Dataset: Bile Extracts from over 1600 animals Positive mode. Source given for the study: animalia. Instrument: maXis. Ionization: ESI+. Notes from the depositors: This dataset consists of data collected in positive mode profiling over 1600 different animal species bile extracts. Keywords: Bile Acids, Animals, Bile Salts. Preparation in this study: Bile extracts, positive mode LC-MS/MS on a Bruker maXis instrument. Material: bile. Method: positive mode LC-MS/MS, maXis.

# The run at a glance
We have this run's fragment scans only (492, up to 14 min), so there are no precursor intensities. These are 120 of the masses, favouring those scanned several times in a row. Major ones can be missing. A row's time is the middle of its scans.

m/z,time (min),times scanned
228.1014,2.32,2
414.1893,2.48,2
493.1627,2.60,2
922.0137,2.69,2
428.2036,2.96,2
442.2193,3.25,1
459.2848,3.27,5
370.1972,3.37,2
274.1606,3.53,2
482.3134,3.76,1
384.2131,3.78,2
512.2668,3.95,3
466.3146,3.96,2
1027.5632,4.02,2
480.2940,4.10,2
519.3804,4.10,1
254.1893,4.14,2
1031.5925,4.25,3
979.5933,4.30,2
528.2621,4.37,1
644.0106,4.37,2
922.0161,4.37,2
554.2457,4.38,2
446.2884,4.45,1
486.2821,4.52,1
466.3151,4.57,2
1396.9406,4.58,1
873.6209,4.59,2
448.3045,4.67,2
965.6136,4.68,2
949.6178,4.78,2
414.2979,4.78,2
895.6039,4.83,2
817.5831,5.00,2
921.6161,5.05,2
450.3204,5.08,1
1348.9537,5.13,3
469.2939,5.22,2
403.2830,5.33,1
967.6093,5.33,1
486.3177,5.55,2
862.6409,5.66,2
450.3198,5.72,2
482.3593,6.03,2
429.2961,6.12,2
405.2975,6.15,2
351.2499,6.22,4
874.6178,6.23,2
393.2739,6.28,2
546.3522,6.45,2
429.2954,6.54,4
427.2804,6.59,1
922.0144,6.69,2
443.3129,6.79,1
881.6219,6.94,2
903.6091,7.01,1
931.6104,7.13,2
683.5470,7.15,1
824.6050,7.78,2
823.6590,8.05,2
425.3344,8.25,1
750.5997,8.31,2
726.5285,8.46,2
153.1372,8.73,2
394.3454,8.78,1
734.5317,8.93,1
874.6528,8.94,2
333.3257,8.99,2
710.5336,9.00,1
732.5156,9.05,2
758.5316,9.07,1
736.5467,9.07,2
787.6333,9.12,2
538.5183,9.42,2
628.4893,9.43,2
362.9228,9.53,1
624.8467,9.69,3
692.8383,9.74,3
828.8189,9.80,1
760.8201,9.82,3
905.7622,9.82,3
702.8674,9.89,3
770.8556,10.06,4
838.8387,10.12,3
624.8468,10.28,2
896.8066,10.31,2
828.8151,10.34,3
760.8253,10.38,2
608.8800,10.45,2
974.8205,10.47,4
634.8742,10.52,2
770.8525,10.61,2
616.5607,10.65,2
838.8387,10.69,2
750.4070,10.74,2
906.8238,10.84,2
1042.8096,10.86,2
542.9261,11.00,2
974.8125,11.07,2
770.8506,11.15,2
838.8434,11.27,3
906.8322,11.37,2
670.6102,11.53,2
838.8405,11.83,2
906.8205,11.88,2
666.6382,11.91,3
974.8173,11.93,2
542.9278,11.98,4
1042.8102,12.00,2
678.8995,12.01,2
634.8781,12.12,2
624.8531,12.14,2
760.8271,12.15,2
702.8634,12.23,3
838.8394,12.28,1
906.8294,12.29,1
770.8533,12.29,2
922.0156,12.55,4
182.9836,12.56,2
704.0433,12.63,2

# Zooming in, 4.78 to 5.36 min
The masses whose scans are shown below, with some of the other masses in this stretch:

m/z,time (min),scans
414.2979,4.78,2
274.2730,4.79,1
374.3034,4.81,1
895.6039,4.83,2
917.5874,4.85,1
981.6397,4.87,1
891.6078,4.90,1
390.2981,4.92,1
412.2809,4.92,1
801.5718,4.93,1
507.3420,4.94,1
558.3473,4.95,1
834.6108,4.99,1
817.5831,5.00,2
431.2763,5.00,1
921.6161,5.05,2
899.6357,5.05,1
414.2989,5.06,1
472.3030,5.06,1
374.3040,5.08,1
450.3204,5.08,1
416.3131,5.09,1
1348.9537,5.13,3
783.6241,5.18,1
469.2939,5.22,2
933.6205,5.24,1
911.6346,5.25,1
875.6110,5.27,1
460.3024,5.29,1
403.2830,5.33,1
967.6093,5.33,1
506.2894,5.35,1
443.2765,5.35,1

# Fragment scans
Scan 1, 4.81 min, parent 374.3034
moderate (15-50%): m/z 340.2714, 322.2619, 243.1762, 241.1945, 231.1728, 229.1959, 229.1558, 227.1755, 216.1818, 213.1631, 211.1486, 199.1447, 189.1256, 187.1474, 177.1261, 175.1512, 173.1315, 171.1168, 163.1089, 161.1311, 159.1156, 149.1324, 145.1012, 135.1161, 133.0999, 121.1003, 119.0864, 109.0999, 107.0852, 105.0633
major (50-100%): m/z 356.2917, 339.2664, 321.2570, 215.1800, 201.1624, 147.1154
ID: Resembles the [M+H-H2O]+ spectrum of glycodeoxycholic acid (CC(CCC(=O)NCC(=O)O)C1CCC2C3CCC4CC(O)CCC4(C)C3CC(O)C12C, m/z 432.3108); the precursor differs by -C2H2O2. That gives C24H40NO2+. The formula is firmer than the structure.
Peaks:
107.0852 C8H11+
109.0999 C8H13+
121.1003 C9H13+
133.0999 C10H13+
135.1161 C10H15+
145.1012 C11H13+
147.1154 C11H15+
149.1324 C11H17+
159.1156 C12H15+
161.1311 C12H17+
173.1315 C13H17+
177.1261 C12H17O+ loss of C12H23NO
187.1474 C14H19+ loss of C10H21NO2
189.1256 C13H17O+ loss of C11H23NO
201.1624 C15H21+ loss of C9H19NO2
213.1631 C16H21+ loss of C8H19NO2
215.1800 C16H23+ loss of C8H17NO2
229.1558 C16H21O+ loss of C8H19NO
229.1959 C17H25+ loss of C7H15NO2
231.1728 C16H23O+ loss of C8H17NO
241.1945 C18H25+ loss of C6H15NO2
321.2570 C24H33+ loss of 2 H2O + NH3
339.2664 C24H35O+ loss of H2O + NH3
356.2917 C24H38NO+ loss of H2O

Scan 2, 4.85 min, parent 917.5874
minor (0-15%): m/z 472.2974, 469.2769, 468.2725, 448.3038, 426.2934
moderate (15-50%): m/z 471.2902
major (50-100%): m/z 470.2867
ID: Best ion formula, uncertain: C52H82N2NaO10+. Confidence 0.72.

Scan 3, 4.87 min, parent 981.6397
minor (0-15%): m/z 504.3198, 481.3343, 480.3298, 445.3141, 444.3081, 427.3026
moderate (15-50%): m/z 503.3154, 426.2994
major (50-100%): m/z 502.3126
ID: Best ion formula, uncertain: C54H90N2NaO12+. Confidence 0.82. Class: Steroids and steroid derivatives.

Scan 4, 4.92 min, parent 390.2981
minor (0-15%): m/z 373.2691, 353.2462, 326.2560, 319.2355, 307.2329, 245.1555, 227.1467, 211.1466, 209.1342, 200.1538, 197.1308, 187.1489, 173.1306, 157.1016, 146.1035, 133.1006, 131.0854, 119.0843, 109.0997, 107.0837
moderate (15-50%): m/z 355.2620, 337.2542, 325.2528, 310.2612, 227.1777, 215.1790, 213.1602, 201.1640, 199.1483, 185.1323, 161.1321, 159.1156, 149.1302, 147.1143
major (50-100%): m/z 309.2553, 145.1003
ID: Ion formula C24H40NO3+; adduct and structure open. Confidence 0.98. Class: Steroids and steroid derivatives.
Peaks:
107.0837 C8H11+
109.0997 C8H13+
119.0843 C9H11+
131.0854 C10H11+
133.1006 C10H13+
145.1003 C11H13+
147.1143 C11H15+
149.1302 C11H17+
157.1016 C12H13+
159.1156 C12H15+
161.1321 C12H17+
173.1306 C13H17+
185.1323 C14H17+
187.1489 C14H19+
197.1308 C15H17+
199.1483 C15H19+ loss of C9H21NO3
201.1640 C15H21+ loss of C9H19NO3
211.1466 C16H19+
213.1602 C16H21+ loss of C8H19NO3
215.1790 C16H23+ loss of C8H17NO3
227.1777 C17H23+ loss of C7H17NO3
309.2553 C23H33+
325.2528 C23H33O+
355.2620 C24H35O2+ loss of H2O + NH3
373.2691 C24H37O3+ loss of NH3
Structure candidates, most likely first:
CC(CCC(=O)O)C1CCC2C3=CCC4CCCCC4(C)C3CC(=O)C21C as [M+NH4]+ (in silico) 0.07
CC(CCC(=O)O)C1CCC2C3CCC4CC(N)CCC4(C)C3CC(=O)C12C as [M+H]+ (in silico) 0.03
none of these 0.90

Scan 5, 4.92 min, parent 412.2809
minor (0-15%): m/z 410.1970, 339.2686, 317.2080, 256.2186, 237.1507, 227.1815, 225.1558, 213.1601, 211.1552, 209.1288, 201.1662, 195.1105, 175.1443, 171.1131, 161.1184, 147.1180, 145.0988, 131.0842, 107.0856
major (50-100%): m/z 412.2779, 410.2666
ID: Best ion formula, uncertain: C26H38NO3+. This scan alone may not settle the call.

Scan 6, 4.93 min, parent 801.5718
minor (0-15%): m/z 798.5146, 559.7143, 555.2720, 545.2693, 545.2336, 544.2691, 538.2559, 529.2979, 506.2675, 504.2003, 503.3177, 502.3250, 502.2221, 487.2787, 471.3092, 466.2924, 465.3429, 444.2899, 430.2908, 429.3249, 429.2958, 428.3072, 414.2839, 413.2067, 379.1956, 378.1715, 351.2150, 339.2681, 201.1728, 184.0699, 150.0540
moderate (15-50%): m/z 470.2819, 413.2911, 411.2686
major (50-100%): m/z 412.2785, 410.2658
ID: Ion formula C48H78N2NaO6+; adduct and structure open. Confidence 0.96. Class: Steroids and steroid derivatives. This ion alone may not settle the call.
Peaks:
150.0540 C8H8NO2+
339.2681 C24H35O+
444.2899 C30H38NO2+
470.2819 C26H41NNaO5+
529.2979 C31H42N2NaO4+

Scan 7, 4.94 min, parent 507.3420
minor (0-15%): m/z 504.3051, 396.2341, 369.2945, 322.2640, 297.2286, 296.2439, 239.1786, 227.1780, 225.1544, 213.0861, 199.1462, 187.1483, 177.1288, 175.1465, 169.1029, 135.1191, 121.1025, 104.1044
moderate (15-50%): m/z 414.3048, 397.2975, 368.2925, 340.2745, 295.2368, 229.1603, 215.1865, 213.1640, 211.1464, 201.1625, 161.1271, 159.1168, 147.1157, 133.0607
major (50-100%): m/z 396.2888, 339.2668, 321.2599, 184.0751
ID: [M+H]+ of C28H46N2O6; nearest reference CC(CCC(=O)NCC(=O)NCC(=O)O)C1CCC2C3CCC4CC(O)CCC4(C)C3CC(O)C12C, or a close isomer.
Peaks:
133.0607 C4H9N2O3+
147.1157 C11H15+
159.1168 C12H15+
161.1271 C7H17N2O2+
175.1465 C13H19+
187.1483 C14H19+
199.1462 C15H19+
201.1625 C15H21+
211.1464 C16H19+
213.1640 C16H21+
227.1780 C17H23+
239.1786 C18H23+
295.2368 C17H31N2O2+
321.2599 C17H37O5+ loss of C11H10N2O
339.2668 C24H35O+ loss of C4H12N2O5
368.2925 C25H38NO+ loss of C3H9NO5
369.2945 C22H41O4+ loss of C6H6N2O2
396.2888 C26H38NO2+

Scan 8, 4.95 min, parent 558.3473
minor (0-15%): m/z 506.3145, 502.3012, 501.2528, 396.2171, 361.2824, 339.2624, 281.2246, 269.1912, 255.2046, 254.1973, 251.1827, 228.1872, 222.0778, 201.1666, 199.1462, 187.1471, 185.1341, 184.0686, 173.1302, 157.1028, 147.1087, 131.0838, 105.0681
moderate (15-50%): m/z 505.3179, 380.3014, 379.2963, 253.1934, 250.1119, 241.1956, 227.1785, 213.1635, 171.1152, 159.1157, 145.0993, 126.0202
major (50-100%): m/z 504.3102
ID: Likely formula C29H51NO7S ([M+H]+, ion C29H52NO7S+). Confidence 0.90. Class: Steroids and steroid derivatives.
Peaks:
105.0681 C8H9+
126.0202 C2H8NO3S+
131.0838 C10H11+
145.0993 C11H13+
157.1028 C9H17S+
159.1157 C12H15+
171.1152 C13H15+
173.1302 C13H17+
185.1341 C11H21S+
187.1471 C14H19+
199.1462 C15H19+
201.1666 C12H25S+
213.1635 C16H21+
222.0778 C8H16NO4S+
227.1785 C17H23+
250.1119 C10H20NO4S+
253.1934 C19H25+
281.2246 C21H29+
379.2963 C27H39O+
396.2171 C21H34NO4S+ loss of C8H18O3
504.3102 C29H46NO4S+ loss of 3 H2O
505.3179 C26H49O7S+ loss of C3H3N
Structure candidates for C29H51NO7S [M+H]+, most likely first:
CC(CCCC(C)C1CCC2C3C(O)CC4CC(O)CCC4(C)C3CC(O)C12C)C(=O)NCCS(=O)(=O)O 0.44
none of these 0.56

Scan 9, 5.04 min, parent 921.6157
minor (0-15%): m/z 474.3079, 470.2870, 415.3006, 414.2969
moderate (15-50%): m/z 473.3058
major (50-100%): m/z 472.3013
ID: Ion formula C52H86N2NaO10+; adduct and structure open. Confidence 0.99. Class: Steroids and steroid derivatives.

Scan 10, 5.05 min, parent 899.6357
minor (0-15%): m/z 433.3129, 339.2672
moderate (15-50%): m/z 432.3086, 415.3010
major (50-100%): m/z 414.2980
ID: Ion formula C52H87N2O10+; adduct and structure open. Confidence 1.00. Class: Steroids and steroid derivatives.
Peaks:
339.2672 C24H35O+
414.2980 C26H40NO3+
432.3086 C26H42NO4+

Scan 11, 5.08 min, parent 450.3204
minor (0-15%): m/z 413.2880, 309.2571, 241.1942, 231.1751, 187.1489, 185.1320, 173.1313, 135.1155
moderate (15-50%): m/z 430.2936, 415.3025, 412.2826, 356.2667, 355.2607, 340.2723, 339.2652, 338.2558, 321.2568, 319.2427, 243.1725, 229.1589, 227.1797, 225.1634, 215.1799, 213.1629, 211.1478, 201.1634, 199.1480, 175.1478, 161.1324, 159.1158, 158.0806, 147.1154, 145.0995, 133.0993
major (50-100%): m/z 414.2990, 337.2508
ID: Ion formula C26H44NO5+; adduct and structure open. Confidence 1.00. Class: Steroids and steroid derivatives. Possibly formed in the source.
Peaks:
133.0993 C10H13+
135.1155 C10H15+
145.0995 C11H13+
147.1154 C11H15+
158.0806 C7H12NO3+
159.1158 C12H15+
161.1324 C12H17+
173.1313 C13H17+
175.1478 C13H19+
185.1320 C14H17+
187.1489 C14H19+
199.1480 C15H19+
201.1634 C15H21+
211.1478 C16H19+
213.1629 C16H21+
215.1799 C16H23+
225.1634 C17H21+
227.1797 C17H23+
229.1589 C16H21O+
231.1751 C16H23O+
241.1942 C18H25+
243.1725 C17H23O+
309.2571 C23H33+
321.2568 C24H33+
337.2508 C24H33O+
339.2652 C24H35O+
355.2607 C24H35O2+
414.2990 C26H40NO3+ loss of 2 H2O

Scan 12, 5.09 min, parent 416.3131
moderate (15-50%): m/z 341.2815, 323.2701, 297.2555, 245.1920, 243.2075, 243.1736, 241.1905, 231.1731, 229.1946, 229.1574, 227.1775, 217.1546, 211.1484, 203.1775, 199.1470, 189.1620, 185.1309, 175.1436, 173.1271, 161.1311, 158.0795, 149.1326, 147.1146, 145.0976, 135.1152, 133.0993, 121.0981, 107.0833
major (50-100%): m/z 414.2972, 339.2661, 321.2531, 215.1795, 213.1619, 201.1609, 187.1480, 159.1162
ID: Level 3: related to the [M+H-H2O]+ ion of glycodeoxycholic acid, CC(CCC(=O)NCC(=O)O)C1CCC2C3CCC4CC(O)CCC4(C)C3CC(O)C12C, with -O (-15.9949 Da). Ion formula C26H42NO3+. The link is tentative.
Peaks:
107.0833 C8H11+
133.0993 C10H13+
135.1152 C10H15+
147.1146 C11H15+
149.1326 C11H17+
158.0795 C7H12NO3+
159.1162 C12H15+
161.1311 C12H17+
185.1309 C14H17+
187.1480 C14H19+
189.1620 C14H21+
199.1470 C15H19+
201.1609 C15H21+
203.1775 C15H23+
211.1484 C16H19+
213.1619 C16H21+
215.1795 C16H23+
227.1775 C17H23+ loss of C9H19NO3
229.1574 C16H21O+ loss of C10H21NO2
229.1946 C17H25+ loss of C9H17NO3
231.1731 C16H23O+ loss of C10H19NO2
243.1736 C17H23O+ loss of C9H19NO2
243.2075 C18H27+ loss of C8H15NO3
321.2531 C24H33+
323.2701 C24H35+ loss of C2H7NO3
339.2661 C24H35O+ loss of C2H7NO2

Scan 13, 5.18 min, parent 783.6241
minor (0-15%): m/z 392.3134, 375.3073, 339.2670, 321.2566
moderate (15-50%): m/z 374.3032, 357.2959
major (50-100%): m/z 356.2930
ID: Ion formula C48H83N2O6+; adduct and structure open. Confidence 0.94.
Peaks:
321.2566 C24H33+
339.2670 C24H35O+
356.2930 C24H38NO+
374.3032 C24H40NO2+
392.3134 C24H42NO3+
Structure candidates for C24H41NO3 [2M+H]+, most likely first:
CC(CCC(N)=O)C1CCC2C3C(O)CC4CC(O)CCC4(C)C3CCC12C 0.21
CC(CCC(N)=O)C1CCC2C3CC(O)C4CC(O)CCC4(C)C3CCC12C (in silico) 0.16
none of these 0.63

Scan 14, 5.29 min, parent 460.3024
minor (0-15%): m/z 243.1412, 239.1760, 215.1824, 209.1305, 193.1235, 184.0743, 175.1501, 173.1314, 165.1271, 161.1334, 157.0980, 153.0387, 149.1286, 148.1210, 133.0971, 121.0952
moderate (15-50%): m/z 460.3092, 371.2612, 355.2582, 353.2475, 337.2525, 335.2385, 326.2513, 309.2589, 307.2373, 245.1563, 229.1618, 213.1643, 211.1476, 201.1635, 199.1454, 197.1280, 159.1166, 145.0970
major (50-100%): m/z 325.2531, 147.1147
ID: Best ion formula, uncertain: C27H42NO5+. Confidence 0.53.
Peaks:
147.1147 C11H15+
159.1166 C12H15+
165.1271 C11H17O+
173.1314 C13H17+
199.1454 C15H19+
201.1635 C15H21+
209.1305 C16H17+
211.1476 C16H19+
213.1643 C16H21+
239.1760 C18H23+
307.2373 C23H31+ loss of C4H11NO5
309.2589 C23H33+ loss of C4H9NO5
325.2531 C23H33O+ loss of C4H9NO4
335.2385 C24H31O+
337.2525 C24H33O+ loss of C3H9NO4
353.2475 C24H33O2+ loss of C3H9NO3
355.2582 C24H35O2+ loss of C3H7NO3

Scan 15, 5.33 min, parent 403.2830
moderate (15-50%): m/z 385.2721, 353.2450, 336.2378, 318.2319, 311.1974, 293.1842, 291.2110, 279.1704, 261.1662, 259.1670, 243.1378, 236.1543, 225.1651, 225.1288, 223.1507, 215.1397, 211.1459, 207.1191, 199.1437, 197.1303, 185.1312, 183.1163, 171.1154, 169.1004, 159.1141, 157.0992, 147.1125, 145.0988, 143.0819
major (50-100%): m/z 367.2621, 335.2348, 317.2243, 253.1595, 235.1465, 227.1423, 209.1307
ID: Ion formula C25H39O4+; adduct and structure open. Confidence 0.99. Class: Steroids and steroid derivatives.
Peaks:
145.0988 C11H13+
157.0992 C12H13+
159.1141 C12H15+
169.1004 C13H13+
171.1154 C13H15+
183.1163 C14H15+
185.1312 C14H17+
197.1303 C15H17+
209.1307 C16H17+
211.1459 C16H19+ loss of C9H20O4
215.1397 C15H19O+ loss of C10H20O3
227.1423 C16H19O+ loss of C9H20O3
243.1378 C16H19O2+ loss of C9H20O2
259.1670 C17H23O2+ loss of C8H16O2
291.2110 C22H27+
317.2243 C24H29+
335.2348 C24H31O+
353.2450 C24H33O2+
367.2621 C25H35O2+ loss of 2 H2O
385.2721 C25H37O3+ loss of H2O
Structure candidates, most likely first:
COC(=O)CCC(C)C1CCC2C3C(=O)CC4CC(O)CCC4(C)C3CC(O)C12C as [M+H-H2O]+ 0.38
COC(=O)CCC(C)C1CC(O)C2C3C(O)CC4CC(O)CCC4(C)C3CC(O)C12C as [M+H-2H2O]+ 0.10
none of these 0.52

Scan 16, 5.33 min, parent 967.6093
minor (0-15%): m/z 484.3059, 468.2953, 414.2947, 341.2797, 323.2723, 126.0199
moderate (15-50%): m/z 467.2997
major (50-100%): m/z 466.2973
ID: Ion formula C52H91N2O10S2+; adduct and structure open. Confidence 0.95. Class: Steroids and steroid derivatives.
Peaks:
126.0199 C2H8NO3S+

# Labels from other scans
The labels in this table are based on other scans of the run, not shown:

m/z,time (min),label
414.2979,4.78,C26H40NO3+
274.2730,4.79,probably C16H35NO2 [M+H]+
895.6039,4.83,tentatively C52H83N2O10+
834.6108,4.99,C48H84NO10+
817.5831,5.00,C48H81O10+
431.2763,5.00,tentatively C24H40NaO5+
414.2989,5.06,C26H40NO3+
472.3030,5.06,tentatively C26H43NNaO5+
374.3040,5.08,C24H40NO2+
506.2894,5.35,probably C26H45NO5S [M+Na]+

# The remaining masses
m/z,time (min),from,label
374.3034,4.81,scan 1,C24H40NO2+
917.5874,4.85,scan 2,tentatively C52H82N2NaO10+
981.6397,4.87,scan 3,tentatively C54H90N2NaO12+
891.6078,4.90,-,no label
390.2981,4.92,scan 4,C24H40NO3+
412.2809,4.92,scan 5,tentatively C26H38NO3+
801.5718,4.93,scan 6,probably C48H78N2NaO6+
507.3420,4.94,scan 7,"tentatively CC(CCC(=O)NCC(=O)NCC(=O)O)C1CCC2C3CCC4CC(O)CCC4(C)C3CC(O)C12C or an isomer, C28H46N2O6 [M+H]+"
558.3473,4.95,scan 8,probably C29H51NO7S [M+H]+
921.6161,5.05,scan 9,C52H86N2NaO10+
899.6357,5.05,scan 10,C52H87N2O10+
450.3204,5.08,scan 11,C26H44NO5+
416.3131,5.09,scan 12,C26H42NO3+
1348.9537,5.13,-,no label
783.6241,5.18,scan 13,C48H83N2O6+
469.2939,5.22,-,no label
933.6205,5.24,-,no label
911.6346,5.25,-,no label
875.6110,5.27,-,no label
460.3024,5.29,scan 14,tentatively C27H42NO5+
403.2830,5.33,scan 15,C25H39O4+
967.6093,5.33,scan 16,C52H91N2O10S2+
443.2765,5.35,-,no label